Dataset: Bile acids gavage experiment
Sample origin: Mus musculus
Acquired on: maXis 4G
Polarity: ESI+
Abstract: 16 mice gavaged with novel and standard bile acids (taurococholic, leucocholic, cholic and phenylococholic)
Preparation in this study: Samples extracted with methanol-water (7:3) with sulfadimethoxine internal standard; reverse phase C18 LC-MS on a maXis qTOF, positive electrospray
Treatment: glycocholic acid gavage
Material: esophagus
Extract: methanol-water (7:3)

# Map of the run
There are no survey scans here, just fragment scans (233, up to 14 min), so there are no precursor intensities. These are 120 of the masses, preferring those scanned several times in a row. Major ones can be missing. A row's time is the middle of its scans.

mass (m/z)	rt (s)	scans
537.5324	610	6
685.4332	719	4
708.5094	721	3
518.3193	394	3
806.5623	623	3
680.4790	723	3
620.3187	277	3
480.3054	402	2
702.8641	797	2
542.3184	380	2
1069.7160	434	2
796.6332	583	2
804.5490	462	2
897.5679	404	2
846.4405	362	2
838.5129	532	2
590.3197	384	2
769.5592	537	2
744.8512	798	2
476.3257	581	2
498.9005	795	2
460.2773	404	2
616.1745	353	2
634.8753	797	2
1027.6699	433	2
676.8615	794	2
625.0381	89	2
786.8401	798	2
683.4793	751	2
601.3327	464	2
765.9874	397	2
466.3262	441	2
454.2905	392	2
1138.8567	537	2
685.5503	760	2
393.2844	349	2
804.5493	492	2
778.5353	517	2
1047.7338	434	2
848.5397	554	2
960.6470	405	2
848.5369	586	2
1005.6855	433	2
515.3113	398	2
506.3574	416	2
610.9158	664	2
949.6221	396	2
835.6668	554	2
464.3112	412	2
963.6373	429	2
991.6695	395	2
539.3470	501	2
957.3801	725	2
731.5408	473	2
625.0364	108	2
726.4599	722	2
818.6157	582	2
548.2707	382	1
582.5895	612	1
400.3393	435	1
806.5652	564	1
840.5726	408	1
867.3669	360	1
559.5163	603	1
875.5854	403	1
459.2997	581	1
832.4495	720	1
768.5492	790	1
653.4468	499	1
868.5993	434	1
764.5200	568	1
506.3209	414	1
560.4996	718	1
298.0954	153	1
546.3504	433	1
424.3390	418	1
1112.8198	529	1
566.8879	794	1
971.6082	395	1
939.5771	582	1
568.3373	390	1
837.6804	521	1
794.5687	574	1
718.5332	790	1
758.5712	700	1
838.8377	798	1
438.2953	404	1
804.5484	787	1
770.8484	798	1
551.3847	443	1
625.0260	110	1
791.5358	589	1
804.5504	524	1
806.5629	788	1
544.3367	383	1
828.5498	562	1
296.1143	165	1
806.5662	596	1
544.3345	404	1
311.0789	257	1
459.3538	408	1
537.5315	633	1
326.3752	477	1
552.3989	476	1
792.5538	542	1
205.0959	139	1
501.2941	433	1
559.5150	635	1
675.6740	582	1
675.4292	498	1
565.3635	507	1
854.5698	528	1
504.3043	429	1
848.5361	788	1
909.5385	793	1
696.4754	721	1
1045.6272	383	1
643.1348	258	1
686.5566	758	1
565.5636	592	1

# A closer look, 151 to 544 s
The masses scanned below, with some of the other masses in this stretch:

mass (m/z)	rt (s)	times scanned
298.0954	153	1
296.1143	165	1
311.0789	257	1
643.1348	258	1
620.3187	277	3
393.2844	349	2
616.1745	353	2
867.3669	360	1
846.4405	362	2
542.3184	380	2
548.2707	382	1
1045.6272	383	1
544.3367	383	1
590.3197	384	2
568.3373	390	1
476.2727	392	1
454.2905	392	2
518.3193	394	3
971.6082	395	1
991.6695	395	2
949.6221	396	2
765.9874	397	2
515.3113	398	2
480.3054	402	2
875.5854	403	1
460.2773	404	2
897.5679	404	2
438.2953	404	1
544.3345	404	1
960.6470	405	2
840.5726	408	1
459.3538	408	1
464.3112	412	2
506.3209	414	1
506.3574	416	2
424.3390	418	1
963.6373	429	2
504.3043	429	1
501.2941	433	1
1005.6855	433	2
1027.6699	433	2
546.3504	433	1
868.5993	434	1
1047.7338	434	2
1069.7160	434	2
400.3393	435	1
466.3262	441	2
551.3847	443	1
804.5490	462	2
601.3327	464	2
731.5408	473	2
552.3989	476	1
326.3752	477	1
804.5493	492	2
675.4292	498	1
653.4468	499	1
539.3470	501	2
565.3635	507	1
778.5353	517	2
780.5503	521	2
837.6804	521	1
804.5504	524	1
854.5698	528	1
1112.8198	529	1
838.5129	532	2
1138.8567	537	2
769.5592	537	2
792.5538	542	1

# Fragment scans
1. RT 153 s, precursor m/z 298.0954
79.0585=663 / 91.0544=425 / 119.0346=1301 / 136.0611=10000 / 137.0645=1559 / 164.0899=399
Likely 5'-methylthioadenosine, CSCC1OC(n2cnc3c(N)ncnc32)C(O)C1O (C11H15N5O3S, [M+H]+). Estimated probability 0.73.
Fragment ions: 136.0611: C5H6N5+ protonated adenine; 119.0346: C5H3N4+; 91.0544: C7H7+
Chance of each structure for C11H15N5O3S [M+H]+: 5'-methylthioadenosine, CSCC1OC(n2cnc3c(N)ncnc32)C(O)C1O: 73%; something else: 27%

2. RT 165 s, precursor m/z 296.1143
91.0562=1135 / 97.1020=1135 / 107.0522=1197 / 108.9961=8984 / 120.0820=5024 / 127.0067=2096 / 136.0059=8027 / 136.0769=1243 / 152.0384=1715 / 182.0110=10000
Low-mass fragments fit 136.0769 C8H10NO+, 120.0820 C8H10N+, 97.1020 C7H13+. Possible markers: 120.0820 (phenylalanine immonium). Ranked ion formulas (unconfirmed): C11H22NO6S+, score 0.36.

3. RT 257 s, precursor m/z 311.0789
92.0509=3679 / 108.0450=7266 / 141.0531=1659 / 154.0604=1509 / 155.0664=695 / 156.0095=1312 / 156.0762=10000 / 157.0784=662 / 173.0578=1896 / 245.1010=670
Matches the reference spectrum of Sulfadimethoxine. Formula C12H14N4O4S, ion [M+H]+, structure c1(OC)cc(NS(=O)(=O)c2ccc(N)cc2)nc(OC)n1. Could also be Sulfadoxine (COc1ncnc(NS(=O)(=O)c2ccc(N)cc2)c1OC).
Fragment ions: 173.0578: C9H7N3O+•; 156.0762: C6H10N3O2+; 154.0604: C6H8N3O2+; 141.0531: C5H7N3O2+•; 108.0450: C6H6NO+; 92.0509: C6H6N+

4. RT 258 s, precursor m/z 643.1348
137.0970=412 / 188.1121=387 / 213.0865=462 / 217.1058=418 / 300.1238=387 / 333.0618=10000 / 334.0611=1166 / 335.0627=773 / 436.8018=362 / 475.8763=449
Comes out with scan 3, and together they fit one molecule, C12H14N4O4S, as [M+H]+ there and [2M+Na]+ here. So this ion is probably C24H28N8NaO8S2+.
Fragment ions: 137.0970: C9H13O+

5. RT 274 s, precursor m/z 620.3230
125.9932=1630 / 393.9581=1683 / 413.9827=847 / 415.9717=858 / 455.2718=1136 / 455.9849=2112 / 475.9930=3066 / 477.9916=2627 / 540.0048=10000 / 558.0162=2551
Best ion formula, uncertain: C30H46N5O9+. This ion alone may not settle the call. Much of the strong signal is not assigned to this ion.

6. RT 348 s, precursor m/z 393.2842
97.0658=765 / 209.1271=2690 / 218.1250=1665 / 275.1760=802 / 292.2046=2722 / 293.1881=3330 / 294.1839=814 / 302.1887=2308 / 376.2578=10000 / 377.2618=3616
Tentatively CC(C)(C)C(=O)Nc1cc(NC(=O)C(C)(C)C)cc(NC(=O)C(C)(C)C)c1 (C21H33N3O3, [M+NH4]+). Estimated probability 0.64. Likely class: Benzene and substituted derivatives.
Fragment ions: 376.2578: C21H34N3O3+ loss of NH3; 302.1887: C19H26O3+•; 294.1839: C15H24N3O3+ loss of C6H13N; 293.1881: C16H25N2O3+; 275.1760: C16H23N2O2+; 97.0658: C6H9O+
Chance of each structure for C21H33N3O3 [M+NH4]+: CC(C)(C)C(=O)Nc1cc(NC(=O)C(C)(C)C)cc(NC(=O)C(C)(C)C)c1: 64%; N-[3,5-bis(2-methylbutanoylamino)phenyl]-2-methylbutanamide, CCC(C)C(=O)Nc1cc(NC(=O)C(C)CC)cc(NC(=O)C(C)CC)c1: 5%; something else: 31%

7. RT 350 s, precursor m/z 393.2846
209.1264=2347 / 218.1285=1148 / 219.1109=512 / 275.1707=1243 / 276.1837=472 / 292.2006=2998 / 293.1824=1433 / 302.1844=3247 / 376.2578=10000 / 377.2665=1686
Tentatively CC(C)(C)C(=O)Nc1cc(NC(=O)C(C)(C)C)cc(NC(=O)C(C)(C)C)c1 (C21H33N3O3, [M+NH4]+). Estimated probability 0.65.
Fragment ions: 377.2665: C21H35N3O3+•; 376.2578: C21H34N3O3+ loss of NH3; 292.2006: C16H26N3O2+; 218.1285: C12H16N3O+
Chance of each structure for C21H33N3O3 [M+NH4]+: CC(C)(C)C(=O)Nc1cc(NC(=O)C(C)(C)C)cc(NC(=O)C(C)(C)C)c1: 65%; N-[3,5-bis(2-methylbutanoylamino)phenyl]-2-methylbutanamide, CCC(C)C(=O)Nc1cc(NC(=O)C(C)CC)cc(NC(=O)C(C)CC)c1: 5%; something else: 30%

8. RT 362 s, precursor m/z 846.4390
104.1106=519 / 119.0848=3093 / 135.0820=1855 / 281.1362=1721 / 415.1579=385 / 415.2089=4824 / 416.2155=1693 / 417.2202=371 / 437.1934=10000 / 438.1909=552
Best ion formula, uncertain: C48H64NO12+. This ion alone may not settle the call. Estimated probability 0.65.
Fragment ions: 438.1909: C25H28NO6+; 437.1934: C33H25O+; 416.2155: C16H34NO11+; 415.2089: C31H27O+; 135.0820: C9H11O+; 119.0848: C9H11+

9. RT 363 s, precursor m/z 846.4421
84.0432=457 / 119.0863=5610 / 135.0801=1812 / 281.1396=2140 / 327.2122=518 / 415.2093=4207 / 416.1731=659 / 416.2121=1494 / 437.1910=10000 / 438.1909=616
Best ion formula, uncertain: C48H64NO12+. This ion alone may not settle the call. Estimated probability 0.63.
Fragment ions: 438.1909: C25H28NO6+; 437.1910: C33H25O+; 416.1731: C22H26NO7+; 415.2093: C31H27O+; 327.2122: C25H27+; 281.1396: C15H21O5+; 135.0801: C9H11O+; 119.0863: C9H11+

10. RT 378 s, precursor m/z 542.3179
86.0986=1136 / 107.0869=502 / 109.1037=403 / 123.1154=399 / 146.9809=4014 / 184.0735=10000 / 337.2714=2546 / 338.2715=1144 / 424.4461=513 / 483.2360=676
Best ion formula, uncertain: C26H50NNaO7P+. Estimated probability 0.87. Likely class: Glycerophospholipids.
Fragment ions: 338.2715: C20H36NO3+; 337.2714: C19H38NaO3+; 107.0869: C8H11+

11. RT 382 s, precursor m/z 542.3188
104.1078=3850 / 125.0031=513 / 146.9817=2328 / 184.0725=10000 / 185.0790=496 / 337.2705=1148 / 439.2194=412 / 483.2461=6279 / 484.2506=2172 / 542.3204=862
Best ion formula, uncertain: C26H50NNaO7P+. Estimated probability 0.87. Likely class: Glycerophospholipids.
Fragment ions: 542.3204: C26H50NNaO7P+ (precursor); 483.2461: C23H41NaO7P+ loss of C3H9N; 337.2705: C19H38NaO3+; 185.0790: C7H14NaO4+; 146.9817: C2H5NaO4P+; 104.1078: C5H14NO+

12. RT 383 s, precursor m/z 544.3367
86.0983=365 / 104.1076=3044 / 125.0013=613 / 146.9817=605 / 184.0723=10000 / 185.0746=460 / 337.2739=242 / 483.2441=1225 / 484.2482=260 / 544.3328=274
Likely the lipid LPC 20:4 (C28H50NO7P, [M+H]+). Estimated probability 0.88.
Fragment ions: 125.0013: C2H6O4P+; 104.1076: C5H14NO+

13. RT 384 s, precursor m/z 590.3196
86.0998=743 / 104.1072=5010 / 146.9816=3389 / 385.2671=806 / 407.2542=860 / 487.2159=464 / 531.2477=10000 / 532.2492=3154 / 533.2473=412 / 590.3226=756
A weak lead: LPC 22:6, C30H50NO7P, [M+Na]+. Estimated probability 0.62.
Fragment ions: 590.3226: C30H50NNaO7P+ (precursor); 531.2477: C27H41NaO7P+ loss of C3H9N; 146.9816: C2H5NaO4P+; 104.1072: C5H14NO+

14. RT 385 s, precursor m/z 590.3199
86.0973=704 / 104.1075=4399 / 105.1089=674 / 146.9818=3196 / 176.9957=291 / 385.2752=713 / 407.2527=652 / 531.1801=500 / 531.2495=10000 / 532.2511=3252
A weak lead: LPC 22:6, C30H50NO7P, [M+Na]+. Estimated probability 0.61.
Fragment ions: 531.2495: C27H41NaO7P+ loss of C3H9N; 146.9818: C2H5NaO4P+; 104.1075: C5H14NO+; 86.0973: C5H12N+

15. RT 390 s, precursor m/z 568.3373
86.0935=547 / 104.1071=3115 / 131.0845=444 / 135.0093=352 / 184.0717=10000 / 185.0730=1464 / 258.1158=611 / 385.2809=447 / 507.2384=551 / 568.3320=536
Ion formula C30H51NO7P+; adduct and structure open. This scan alone may not settle the call.

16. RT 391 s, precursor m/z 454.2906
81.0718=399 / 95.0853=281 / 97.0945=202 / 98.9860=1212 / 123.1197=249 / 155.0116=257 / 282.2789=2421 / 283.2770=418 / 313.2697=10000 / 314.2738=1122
Ion formula C21H45NO7P+; adduct and structure open. This scan alone may not settle the call.

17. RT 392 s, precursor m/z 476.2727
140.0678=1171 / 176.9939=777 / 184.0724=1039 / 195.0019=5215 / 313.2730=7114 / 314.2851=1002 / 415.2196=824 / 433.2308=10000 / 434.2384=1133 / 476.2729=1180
A weak lead: LPE 16:0, C21H44NO7P, [M+Na]+. Estimated probability 0.58.
Fragment ions: 476.2729: C21H44NNaO7P+ (precursor); 433.2308: C19H39NaO7P+ loss of C2H5N; 313.2730: C19H37O3+; 140.0678: C5H11NNaO2+

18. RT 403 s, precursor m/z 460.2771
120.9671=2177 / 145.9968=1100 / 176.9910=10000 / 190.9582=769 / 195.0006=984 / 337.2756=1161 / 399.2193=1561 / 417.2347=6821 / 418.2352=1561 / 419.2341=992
Ion formula C21H44NNaO6P+; adduct and structure open. This scan alone may not settle the call.

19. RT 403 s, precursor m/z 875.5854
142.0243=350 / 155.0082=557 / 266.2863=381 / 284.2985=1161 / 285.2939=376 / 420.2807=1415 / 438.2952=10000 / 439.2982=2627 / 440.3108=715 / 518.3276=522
A weak lead: LPE O-16:1, C21H44NO6P, [2M+H]+. This ion alone may not settle the call. Estimated probability 0.51.
Fragment ions: 155.0082: C5H3N2O4+

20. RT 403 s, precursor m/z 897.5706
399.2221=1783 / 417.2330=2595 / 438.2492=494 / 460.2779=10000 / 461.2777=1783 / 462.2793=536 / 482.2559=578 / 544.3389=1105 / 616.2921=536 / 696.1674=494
Elutes with scan 19, and the two masses fit one molecule, C21H44NO6P, as [2M+H]+ there and [2M+Na]+ here. A weak lead: LPE O-16:1, C21H44NO6P, [2M+Na]+. This ion alone may not settle the call. Estimated probability 0.59.
Fragment ions: 544.3389: C26H52NNaO7P+

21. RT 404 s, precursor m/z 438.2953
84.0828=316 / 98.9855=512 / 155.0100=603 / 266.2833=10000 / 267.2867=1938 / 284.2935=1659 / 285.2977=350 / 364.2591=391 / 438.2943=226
Elutes with scan 19, and the two masses fit one molecule, C21H44NO6P, as [2M+H]+ there and [M+H]+ here. [M+H]+ of LPE O-16:1, C21H44NO6P; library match, given at the level the spectrum supports. The chain is known only by its carbons and double bonds.
Fragment ions: 438.2943: C21H45NO6P+ (precursor); 284.2935: C18H38NO+; 266.2833: C18H36N+; 155.0100: C3H8O5P+; 98.9855: H4O4P+

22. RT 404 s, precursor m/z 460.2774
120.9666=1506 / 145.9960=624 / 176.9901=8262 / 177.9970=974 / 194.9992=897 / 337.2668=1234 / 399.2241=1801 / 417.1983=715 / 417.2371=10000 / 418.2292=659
Comes out with scan 21, and together they fit one molecule, C21H44NO6P, as [M+H]+ there and [M+Na]+ here. A weak lead: LPE O-16:1, C21H44NO6P, [M+Na]+.

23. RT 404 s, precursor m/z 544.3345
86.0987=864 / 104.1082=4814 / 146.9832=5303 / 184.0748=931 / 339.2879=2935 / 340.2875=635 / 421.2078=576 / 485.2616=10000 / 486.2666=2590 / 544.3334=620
C26H52NNaO7P+; most likely C26H52NO7P as [M+Na]+. No structure assigned. Estimated probability 0.93. Likely class: Glycerophospholipids.
Fragment ions: 544.3334: C26H52NNaO7P+ (precursor); 485.2616: C23H43NaO7P+ loss of C3H9N; 146.9832: C2H5NaO4P+; 104.1082: C5H14NO+

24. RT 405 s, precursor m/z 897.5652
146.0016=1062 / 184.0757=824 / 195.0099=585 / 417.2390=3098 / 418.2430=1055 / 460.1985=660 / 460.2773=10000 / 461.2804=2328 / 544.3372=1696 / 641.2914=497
Comes out with scan 21, and the two masses fit one molecule, C21H44NO6P, as [M+H]+ there and [2M+Na]+ here. A weak lead: LPE O-16:1, C21H44NO6P, [2M+Na]+. This ion alone may not settle the call. Estimated probability 0.54.
Fragment ions: 641.2914: C25H52N2NaO11P2+; 146.0016: C4H5NO3P+

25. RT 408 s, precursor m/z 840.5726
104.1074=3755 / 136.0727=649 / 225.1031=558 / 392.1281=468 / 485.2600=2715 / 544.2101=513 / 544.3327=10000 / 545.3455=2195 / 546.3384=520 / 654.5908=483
Best ion formula, uncertain: C46H83NO10P+.

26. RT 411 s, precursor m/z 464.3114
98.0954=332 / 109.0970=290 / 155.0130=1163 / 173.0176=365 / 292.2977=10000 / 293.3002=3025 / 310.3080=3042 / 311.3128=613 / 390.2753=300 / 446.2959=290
Ion formula C23H47NO6P+; adduct and structure open. This scan alone may not settle the call.

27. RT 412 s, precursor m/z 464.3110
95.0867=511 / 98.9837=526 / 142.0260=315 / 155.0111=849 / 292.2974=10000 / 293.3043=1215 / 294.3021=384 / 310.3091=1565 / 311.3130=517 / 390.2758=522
Ion formula C23H47NO6P+; adduct and structure open. This scan alone may not settle the call.

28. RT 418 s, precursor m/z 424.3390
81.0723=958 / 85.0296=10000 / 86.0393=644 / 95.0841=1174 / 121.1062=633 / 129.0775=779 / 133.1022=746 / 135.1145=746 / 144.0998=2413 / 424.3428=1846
Ion formula C25H46NO4+; adduct and structure open. Estimated probability 0.98. Likely class: Fatty Acyls. This scan alone may not settle the call.
Fragment ions: 424.3428: C25H46NO4+ (precursor); 133.1022: C10H13+; 85.0296: C4H5O2+

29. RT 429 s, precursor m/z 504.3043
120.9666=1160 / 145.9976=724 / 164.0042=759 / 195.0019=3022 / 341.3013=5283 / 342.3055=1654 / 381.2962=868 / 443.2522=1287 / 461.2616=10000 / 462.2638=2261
Ion formula C23H48NNaO7P+; adduct and structure open. This scan alone may not settle the call.

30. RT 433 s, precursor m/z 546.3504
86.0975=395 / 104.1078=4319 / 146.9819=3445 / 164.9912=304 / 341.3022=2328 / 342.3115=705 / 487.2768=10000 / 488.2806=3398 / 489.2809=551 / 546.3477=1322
LPC 18:0, C26H54NO7P, [M+Na]+ (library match).
Fragment ions: 146.9819: C2H5NaO4P+; 104.1078: C5H14NO+; 86.0975: C5H12N+

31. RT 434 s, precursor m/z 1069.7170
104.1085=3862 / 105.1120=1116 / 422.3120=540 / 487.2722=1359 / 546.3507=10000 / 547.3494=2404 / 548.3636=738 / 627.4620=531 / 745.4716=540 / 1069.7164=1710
Elutes with scan 30, and together they fit one molecule, C26H54NO7P, as [M+Na]+ there and [2M+Na]+ here. So this ion is probably C52H108N2NaO14P2+.

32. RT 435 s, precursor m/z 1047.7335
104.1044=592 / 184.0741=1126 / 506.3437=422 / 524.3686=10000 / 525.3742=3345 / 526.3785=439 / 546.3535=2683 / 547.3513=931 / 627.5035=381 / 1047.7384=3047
Appears at about the same time as scan 30, and the two masses fit one molecule, C26H54NO7P, as [M+Na]+ there and [2M+H]+ here. The ion is then C52H109N2O14P2+.

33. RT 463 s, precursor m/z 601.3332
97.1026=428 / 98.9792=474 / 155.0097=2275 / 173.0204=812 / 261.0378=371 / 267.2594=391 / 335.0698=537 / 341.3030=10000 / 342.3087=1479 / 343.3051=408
Best ion formula, uncertain: C27H54O12P+. This scan alone may not settle the call.

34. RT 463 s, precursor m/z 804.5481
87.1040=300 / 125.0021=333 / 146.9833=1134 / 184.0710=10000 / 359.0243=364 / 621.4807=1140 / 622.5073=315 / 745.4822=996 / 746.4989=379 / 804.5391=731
Best ion formula, uncertain: C46H79NO8P+. This scan alone may not settle the call.

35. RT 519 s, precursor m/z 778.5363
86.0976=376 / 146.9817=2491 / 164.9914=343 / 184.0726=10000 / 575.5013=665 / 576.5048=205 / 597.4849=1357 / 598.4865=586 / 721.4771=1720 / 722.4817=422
C44H77NO8P+; most likely C44H76NO8P as [M+H]+. No structure assigned. Estimated probability 0.90. Likely class: Glycerophospholipids.
Fragment ions: 721.4771: C41H70O8P+ loss of C3H7N

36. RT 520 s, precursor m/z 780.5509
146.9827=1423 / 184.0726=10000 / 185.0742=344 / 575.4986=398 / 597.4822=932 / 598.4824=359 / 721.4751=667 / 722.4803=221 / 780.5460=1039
Best ion formula, uncertain: C42H80NNaO8P+. Estimated probability 0.62. Likely class: Glycerophospholipids.
Fragment ions: 780.5460: C42H80NNaO8P+ (precursor); 721.4751: C39H71NaO8P+ loss of C3H9N; 146.9827: C2H5NaO4P+

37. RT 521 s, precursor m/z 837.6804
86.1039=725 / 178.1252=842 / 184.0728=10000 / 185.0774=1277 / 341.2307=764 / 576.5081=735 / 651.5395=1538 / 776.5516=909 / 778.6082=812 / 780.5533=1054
Best ion formula, uncertain: C49H94N2O6P+. Estimated probability 0.58.
Fragment ions: 778.6082: C46H85NO6P+ loss of C3H9N; 651.5395: C39H74NO4P+•

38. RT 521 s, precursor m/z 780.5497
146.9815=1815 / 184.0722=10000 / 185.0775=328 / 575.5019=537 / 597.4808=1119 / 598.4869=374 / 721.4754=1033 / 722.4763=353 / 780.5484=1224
Best ion formula, uncertain: C42H80NNaO8P+. Estimated probability 0.62.
Fragment ions: 721.4754: C39H71NaO8P+ loss of C3H9N; 146.9815: C2H5NaO4P+

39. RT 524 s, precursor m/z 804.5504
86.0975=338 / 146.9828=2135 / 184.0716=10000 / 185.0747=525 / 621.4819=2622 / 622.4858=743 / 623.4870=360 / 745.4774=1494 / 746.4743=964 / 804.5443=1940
Ion formula C46H79NO8P+; adduct and structure open.

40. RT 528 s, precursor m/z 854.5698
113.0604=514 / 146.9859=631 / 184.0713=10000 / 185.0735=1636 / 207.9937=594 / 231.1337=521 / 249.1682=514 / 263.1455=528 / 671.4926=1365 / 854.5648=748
Best ion formula, uncertain: C50H81NO8P+. This scan alone may not settle the call.

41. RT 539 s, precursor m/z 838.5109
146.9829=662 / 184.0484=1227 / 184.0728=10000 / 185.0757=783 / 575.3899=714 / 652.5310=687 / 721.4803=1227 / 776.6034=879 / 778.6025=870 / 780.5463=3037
No annotation.

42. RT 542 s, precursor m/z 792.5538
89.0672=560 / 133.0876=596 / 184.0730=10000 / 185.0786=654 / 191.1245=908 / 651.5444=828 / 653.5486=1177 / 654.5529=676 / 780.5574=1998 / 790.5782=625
Best ion formula, uncertain: C45H79NO8P+.

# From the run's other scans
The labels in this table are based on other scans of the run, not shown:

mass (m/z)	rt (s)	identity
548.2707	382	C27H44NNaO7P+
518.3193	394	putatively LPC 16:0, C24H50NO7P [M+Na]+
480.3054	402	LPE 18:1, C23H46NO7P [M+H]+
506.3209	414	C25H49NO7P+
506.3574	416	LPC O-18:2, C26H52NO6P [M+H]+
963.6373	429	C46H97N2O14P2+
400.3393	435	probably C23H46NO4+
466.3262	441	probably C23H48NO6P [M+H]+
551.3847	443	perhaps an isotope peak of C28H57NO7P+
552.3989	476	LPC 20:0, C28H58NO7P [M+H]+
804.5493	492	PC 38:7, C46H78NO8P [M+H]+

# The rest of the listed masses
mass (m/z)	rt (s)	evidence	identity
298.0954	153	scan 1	likely 5'-methylthioadenosine, C11H15N5O3S [M+H]+
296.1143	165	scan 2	no label
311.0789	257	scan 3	putatively Sulfadimethoxine or an isomer, C12H14N4O4S [M+H]+, often an added standard
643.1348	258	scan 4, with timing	probably [2M+Na]+ of the molecule that gives 311.0789 (putatively Sulfadimethoxine or an isomer), often an added standard
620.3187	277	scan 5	tentatively C30H46N5O9+ (the spectrum may be mixed)
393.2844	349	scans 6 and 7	tentatively CC(C)(C)C(=O)Nc1cc(NC(=O)C(C)(C)C)cc(NC(=O)C(C)(C)C)c1, C21H33N3O3 [M+NH4]+, usually a lab contaminant
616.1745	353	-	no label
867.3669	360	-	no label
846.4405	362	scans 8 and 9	tentatively C48H64NO12+
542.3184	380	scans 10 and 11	tentatively C26H50NNaO7P+
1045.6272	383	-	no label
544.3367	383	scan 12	likely LPC 20:4, C28H50NO7P [M+H]+
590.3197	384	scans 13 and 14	tentatively LPC 22:6, C30H50NO7P [M+Na]+
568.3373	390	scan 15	probably C30H51NO7P+
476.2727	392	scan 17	tentatively LPE 16:0, C21H44NO7P [M+Na]+
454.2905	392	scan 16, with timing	probably [M+H]+ of the molecule that gives 476.2727 (tentatively LPE 16:0)
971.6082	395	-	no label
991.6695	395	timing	probably [2M+H]+ of the molecule that gives 518.3193 (putatively LPC 16:0)
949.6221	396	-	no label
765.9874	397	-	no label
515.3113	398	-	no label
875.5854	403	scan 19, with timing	probably [2M+H]+ of the molecule that gives 438.2953 (putatively LPE O-16:1)
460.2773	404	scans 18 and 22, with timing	probably [M+Na]+ of the molecule that gives 438.2953 (putatively LPE O-16:1)
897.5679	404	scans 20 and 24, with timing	probably [2M+Na]+ of the molecule that gives 438.2953 (putatively LPE O-16:1)
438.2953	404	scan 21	putatively LPE O-16:1, C21H44NO6P [M+H]+
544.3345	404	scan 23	probably C26H52NO7P [M+Na]+
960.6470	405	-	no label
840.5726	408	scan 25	tentatively C46H83NO10P+
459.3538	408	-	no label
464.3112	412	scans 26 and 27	probably C23H47NO6P+
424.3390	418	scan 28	probably C25H46NO4+
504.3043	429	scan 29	probably C23H48NNaO7P+
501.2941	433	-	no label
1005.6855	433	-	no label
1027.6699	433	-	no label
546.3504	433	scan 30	putatively LPC 18:0, C26H54NO7P [M+Na]+
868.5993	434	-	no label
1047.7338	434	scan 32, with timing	probably [2M+H]+ of the molecule that gives 546.3504 (putatively LPC 18:0)
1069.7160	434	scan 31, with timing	probably [2M+Na]+ of the molecule that gives 546.3504 (putatively LPC 18:0)
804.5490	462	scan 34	tentatively C46H79NO8P+
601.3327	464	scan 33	tentatively C27H54O12P+
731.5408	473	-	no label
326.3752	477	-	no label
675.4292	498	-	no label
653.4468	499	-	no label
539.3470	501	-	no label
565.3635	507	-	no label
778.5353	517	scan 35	probably C44H76NO8P [M+H]+
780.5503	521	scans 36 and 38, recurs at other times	tentatively C42H80NNaO8P+ (perhaps background, or a peak's tail)
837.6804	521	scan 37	tentatively C49H94N2O6P+
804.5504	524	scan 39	probably C46H79NO8P+
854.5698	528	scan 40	tentatively C50H81NO8P+
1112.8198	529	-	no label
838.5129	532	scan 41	no label
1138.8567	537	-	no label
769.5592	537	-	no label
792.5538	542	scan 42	tentatively C45H79NO8P+

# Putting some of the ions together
- At 257 s, 2 masses probably come from one molecule, putatively Sulfadimethoxine or an isomer (C12H14N4O4S), often an added standard: 311.0789 [M+H]+ and 643.1348 [2M+Na]+.
- At 392 s, 2 masses probably come from one molecule, tentatively LPE 16:0 (C21H44NO7P): 476.2727 [M+Na]+ and 454.2905 [M+H]+.
- At 394 s, 2 masses probably come from one molecule, putatively LPC 16:0 (C24H50NO7P): 518.3193 [M+Na]+ and 991.6695 [2M+H]+.
- At 404 s, 4 masses probably come from one molecule, putatively LPE O-16:1 (C21H44NO6P): 438.2953 [M+H]+, 460.2773 [M+Na]+, 875.5854 [2M+H]+ and 897.5679 [2M+Na]+.
- At 433 s, 3 masses probably come from one molecule, putatively LPC 18:0 (C26H54NO7P): 546.3504 [M+Na]+, 1047.7338 [2M+H]+ and 1069.7160 [2M+Na]+.